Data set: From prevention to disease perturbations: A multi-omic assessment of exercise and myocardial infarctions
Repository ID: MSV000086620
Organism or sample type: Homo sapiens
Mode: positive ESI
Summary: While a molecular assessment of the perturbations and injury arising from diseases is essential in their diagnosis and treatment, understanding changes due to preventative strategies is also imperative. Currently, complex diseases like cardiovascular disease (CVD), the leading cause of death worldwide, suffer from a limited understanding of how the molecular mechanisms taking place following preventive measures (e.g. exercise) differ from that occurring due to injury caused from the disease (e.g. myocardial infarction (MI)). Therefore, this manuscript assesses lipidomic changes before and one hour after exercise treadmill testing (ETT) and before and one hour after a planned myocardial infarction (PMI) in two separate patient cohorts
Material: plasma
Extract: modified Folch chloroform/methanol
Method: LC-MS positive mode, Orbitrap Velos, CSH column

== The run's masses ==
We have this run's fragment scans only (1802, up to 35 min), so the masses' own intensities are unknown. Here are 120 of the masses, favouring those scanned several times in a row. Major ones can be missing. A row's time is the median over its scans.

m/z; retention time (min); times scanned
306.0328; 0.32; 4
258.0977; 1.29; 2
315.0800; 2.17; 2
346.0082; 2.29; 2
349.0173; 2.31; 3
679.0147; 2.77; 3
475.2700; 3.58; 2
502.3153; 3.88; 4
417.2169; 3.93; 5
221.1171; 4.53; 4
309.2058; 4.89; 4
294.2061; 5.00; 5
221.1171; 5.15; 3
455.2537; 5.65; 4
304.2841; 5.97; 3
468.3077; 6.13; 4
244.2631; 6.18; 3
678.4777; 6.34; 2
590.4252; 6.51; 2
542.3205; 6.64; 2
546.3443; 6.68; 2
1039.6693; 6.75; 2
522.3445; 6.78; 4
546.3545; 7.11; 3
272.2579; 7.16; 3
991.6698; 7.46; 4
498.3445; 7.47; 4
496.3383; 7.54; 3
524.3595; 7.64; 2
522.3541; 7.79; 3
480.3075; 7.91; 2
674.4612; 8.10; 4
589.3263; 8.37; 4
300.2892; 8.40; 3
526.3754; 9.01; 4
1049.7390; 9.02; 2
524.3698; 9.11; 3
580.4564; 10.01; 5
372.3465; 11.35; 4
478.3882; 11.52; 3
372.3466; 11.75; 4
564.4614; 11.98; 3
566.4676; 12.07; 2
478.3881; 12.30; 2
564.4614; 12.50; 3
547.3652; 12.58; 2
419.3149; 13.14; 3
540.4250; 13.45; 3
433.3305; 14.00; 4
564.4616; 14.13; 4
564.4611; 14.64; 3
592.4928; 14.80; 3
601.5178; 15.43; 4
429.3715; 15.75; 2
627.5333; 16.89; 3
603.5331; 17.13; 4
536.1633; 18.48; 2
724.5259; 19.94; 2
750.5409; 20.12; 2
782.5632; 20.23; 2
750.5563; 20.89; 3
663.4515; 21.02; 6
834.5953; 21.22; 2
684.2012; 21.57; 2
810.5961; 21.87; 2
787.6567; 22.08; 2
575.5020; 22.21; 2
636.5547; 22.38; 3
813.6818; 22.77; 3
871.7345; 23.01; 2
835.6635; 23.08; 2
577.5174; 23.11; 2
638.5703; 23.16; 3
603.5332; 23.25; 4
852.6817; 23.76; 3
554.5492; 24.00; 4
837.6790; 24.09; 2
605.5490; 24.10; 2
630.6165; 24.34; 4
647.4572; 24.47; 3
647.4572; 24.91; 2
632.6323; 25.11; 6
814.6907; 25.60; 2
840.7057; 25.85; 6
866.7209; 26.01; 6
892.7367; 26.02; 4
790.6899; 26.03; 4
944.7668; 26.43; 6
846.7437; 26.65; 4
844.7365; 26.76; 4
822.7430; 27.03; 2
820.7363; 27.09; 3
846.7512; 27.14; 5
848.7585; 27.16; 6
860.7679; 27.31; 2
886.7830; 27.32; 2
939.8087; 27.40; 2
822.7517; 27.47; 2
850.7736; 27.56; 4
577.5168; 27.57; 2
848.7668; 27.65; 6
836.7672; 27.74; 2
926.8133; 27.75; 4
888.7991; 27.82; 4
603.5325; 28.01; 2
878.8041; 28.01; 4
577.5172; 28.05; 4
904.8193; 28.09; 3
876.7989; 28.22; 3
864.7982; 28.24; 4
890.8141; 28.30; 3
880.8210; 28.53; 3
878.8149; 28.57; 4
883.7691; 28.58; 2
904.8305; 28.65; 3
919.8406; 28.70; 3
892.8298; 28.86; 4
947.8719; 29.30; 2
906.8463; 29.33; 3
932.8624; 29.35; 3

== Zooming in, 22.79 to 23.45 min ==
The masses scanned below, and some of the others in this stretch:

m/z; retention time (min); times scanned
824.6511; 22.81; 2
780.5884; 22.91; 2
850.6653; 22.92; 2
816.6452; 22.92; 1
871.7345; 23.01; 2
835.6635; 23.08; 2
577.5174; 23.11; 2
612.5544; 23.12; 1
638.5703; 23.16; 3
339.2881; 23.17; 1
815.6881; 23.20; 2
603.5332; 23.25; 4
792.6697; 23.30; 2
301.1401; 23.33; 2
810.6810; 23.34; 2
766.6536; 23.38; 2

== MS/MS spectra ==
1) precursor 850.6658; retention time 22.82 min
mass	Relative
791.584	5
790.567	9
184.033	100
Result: Tentative composition C50H93NO7P+. This scan alone may not settle the call. Some main peaks are unassigned, so the spectrum may be mixed.

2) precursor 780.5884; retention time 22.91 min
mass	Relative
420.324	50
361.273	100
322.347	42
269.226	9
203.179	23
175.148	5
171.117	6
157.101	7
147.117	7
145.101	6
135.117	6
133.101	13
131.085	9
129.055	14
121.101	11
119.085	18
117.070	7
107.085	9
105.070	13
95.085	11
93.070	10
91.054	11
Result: Composition C45H83NO7P+; not identified further.
Peak assignments: m/z 420.324 C22H47NO4P+; m/z 361.273 C23H37O3+; m/z 322.347 C22H44N+; m/z 269.226 C20H29+; m/z 203.179 C15H23+; m/z 175.148 C13H19+; m/z 171.117 C13H15+; m/z 157.101 C12H13+; m/z 147.117 C11H15+; m/z 145.101 C11H13+; m/z 135.117 C10H15+; m/z 133.101 C10H13+; m/z 131.085 C10H11+; m/z 129.055 C6H9O3+; m/z 121.101 C9H13+; m/z 119.085 C9H11+; m/z 117.070 C9H9+; m/z 107.085 C8H11+; m/z 105.070 C8H9+; m/z 95.085 C7H11+; m/z 93.070 C7H9+; m/z 91.054 C7H7+

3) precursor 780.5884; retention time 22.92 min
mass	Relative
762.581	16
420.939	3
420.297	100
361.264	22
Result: Tentative composition C45H83NO7P+.

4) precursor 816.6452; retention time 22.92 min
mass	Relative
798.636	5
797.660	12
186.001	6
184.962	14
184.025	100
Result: Tentative composition C46H91NO8P+.

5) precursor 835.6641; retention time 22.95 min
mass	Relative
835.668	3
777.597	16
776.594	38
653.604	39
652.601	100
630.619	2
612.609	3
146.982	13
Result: Likely formula C47H93N2O6P ([M+Na]+, ion C47H93N2NaO6P+). Class: Sphingolipids.
Peak assignments: m/z 835.668 C47H93N2NaO6P+ precursor; m/z 776.594 C44H84NNaO6P+ loss of C3H9N; m/z 146.982 C2H5NaO4P+

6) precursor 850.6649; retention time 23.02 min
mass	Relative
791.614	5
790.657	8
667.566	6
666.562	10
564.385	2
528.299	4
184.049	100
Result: Tentative composition C50H93NO7P+. This scan alone may not settle the call.
Peak assignments: m/z 667.566 C44H75O4+

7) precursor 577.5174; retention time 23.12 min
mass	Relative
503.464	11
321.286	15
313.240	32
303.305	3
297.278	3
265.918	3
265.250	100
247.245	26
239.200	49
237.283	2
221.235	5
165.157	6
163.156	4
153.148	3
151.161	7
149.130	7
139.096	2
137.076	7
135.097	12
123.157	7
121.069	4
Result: Tentative composition C37H69O4+. This scan alone may not settle the call.

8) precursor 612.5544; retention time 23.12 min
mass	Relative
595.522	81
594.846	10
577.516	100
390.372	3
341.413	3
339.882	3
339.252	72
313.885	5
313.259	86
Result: Composition C37H74NO5+; not identified further.

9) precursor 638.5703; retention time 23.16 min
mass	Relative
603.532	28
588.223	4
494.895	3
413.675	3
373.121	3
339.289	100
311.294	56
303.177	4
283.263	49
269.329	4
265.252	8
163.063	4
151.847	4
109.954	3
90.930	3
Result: Fragments are those of a diacylglycerol. Mass fits DG 18:1_18:1, C39H72O5, as [M+NH4]+. Double-bond positions are not determined.
Peak assignments: m/z 603.532 C39H71O4+ loss of H2O + NH3; m/z 339.289 C21H39O3+; m/z 311.294 C20H39O2+; m/z 283.263 C18H35O2+; m/z 265.252 C18H33O+

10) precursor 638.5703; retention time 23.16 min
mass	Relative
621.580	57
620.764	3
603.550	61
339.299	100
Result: Tentative composition C39H76NO5+. Some main peaks are unassigned, so the spectrum may be mixed.

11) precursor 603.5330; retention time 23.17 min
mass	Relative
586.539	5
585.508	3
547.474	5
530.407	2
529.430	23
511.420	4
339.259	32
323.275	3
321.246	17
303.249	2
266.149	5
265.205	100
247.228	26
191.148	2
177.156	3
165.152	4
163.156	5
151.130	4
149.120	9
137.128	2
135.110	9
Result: Tentative composition C39H71O4+. This scan alone may not settle the call. Some main peaks are unassigned, so the spectrum may be mixed.

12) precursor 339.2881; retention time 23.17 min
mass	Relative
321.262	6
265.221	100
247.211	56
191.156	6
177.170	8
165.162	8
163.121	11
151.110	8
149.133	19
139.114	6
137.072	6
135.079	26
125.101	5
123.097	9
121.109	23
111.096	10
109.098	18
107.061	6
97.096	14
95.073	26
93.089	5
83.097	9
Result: Composition C21H39O3+; not identified further. This scan alone may not settle the call. Some main peaks are unassigned, so the spectrum may be mixed.

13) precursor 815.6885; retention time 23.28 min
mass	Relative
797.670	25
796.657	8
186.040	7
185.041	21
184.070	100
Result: Tentative composition C47H94N2O6P+. What was isolated is the M+2 isotope of that ion.

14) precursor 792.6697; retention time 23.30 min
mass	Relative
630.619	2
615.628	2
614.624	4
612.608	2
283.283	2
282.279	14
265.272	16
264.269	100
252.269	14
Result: A weak lead: HexCer 42:2;O2, C48H91NO8, [M+H-H2O]+.
Peak assignments: m/z 614.624 C42H80NO+; m/z 282.279 C18H36NO+; m/z 264.269 C18H34N+; m/z 252.269 C17H34N+

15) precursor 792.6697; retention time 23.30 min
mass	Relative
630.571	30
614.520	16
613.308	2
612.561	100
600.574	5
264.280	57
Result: Likely formula C48H91NO8 ([M+H-H2O]+, ion C48H90NO7+). This scan alone may not settle the call.
Peak assignments: m/z 630.571 C45H74O+•; m/z 612.561 C45H72+•

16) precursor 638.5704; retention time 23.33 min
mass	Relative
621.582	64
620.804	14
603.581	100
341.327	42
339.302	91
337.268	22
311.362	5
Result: Tentative composition C39H76NO5+. This scan alone may not settle the call. Some main peaks are unassigned, so the spectrum may be mixed.

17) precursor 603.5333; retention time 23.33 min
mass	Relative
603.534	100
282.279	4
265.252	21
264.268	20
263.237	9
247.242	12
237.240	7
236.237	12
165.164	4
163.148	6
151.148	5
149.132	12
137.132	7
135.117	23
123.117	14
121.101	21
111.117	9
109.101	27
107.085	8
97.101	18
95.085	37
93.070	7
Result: Likely formula C39H72O5 ([M+H-H2O]+, ion C39H71O4+). Class: Glycerolipids.
Peak assignments: m/z 603.534 C39H71O4+ precursor; m/z 265.252 C18H33O+; m/z 263.237 C18H31O+; m/z 247.242 C18H31+; m/z 165.164 C12H21+; m/z 163.148 C12H19+; m/z 151.148 C11H19+; m/z 149.132 C11H17+; m/z 137.132 C10H17+; m/z 135.117 C10H15+; m/z 123.117 C9H15+; m/z 121.101 C9H13+; m/z 111.117 C8H15+; m/z 109.101 C8H13+; m/z 107.085 C8H11+; m/z 97.101 C7H13+; m/z 95.085 C7H11+; m/z 93.070 C7H9+

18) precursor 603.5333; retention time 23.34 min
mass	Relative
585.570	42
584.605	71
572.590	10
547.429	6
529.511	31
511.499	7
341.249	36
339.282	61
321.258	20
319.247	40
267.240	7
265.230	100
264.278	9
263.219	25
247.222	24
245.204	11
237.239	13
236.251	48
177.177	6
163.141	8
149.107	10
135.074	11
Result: Tentative composition C39H71O4+. Some main peaks are unassigned, so the spectrum may be mixed.

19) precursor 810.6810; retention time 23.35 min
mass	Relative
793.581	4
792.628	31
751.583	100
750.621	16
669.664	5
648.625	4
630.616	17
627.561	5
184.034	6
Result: Tentative composition C48H92NO8+. This scan alone may not settle the call. Some main peaks are unassigned, so the spectrum may be mixed.

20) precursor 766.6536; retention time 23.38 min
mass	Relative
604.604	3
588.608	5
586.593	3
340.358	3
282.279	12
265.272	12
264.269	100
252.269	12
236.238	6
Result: Likely formula C46H89NO8 ([M+H-H2O]+, ion C46H88NO7+). Class: Sphingolipids.
Peak assignments: m/z 588.608 C40H78NO+; m/z 282.279 C18H36NO+; m/z 264.269 C18H34N+; m/z 252.269 C17H34N+; m/z 236.238 C16H30N+

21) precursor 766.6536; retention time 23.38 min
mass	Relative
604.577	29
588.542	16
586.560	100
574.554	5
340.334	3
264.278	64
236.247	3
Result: Composition C46H88NO7+; not identified further. This scan alone may not settle the call.

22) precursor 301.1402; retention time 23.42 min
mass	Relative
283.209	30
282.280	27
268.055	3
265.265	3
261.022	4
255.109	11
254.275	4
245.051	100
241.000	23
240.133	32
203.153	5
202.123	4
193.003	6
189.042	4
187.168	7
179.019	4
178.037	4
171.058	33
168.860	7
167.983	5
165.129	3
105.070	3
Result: Tentative composition C16H22NaO4+. This scan alone may not settle the call.

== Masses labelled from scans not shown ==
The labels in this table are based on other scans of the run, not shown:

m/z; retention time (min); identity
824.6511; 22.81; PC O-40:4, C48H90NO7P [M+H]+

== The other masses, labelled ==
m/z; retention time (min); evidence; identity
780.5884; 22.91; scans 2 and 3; C45H83NO7P+
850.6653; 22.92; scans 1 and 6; tentatively C50H93NO7P+ (the spectrum may be mixed)
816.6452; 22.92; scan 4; tentatively C46H91NO8P+
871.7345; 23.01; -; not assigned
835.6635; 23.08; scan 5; probably C47H93N2O6P [M+Na]+
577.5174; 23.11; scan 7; tentatively C37H69O4+
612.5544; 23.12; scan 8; probably C37H74NO5+
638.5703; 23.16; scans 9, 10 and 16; DG 18:1_18:1, C39H72O5 [M+NH4]+
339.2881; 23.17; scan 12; probably C21H39O3+ (the spectrum may be mixed)
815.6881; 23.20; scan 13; perhaps an isotope peak of C47H94N2O6P+
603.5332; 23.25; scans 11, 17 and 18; probably C39H72O5 [M+H-H2O]+
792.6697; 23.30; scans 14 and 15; tentatively HexCer 42:2;O2, C48H91NO8 [M+H-H2O]+
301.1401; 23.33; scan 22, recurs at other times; tentatively C16H22NaO4+ (perhaps background, or a peak's tail)
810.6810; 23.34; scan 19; tentatively C48H92NO8+ (the spectrum may be mixed)
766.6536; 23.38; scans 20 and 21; probably C46H89NO8 [M+H-H2O]+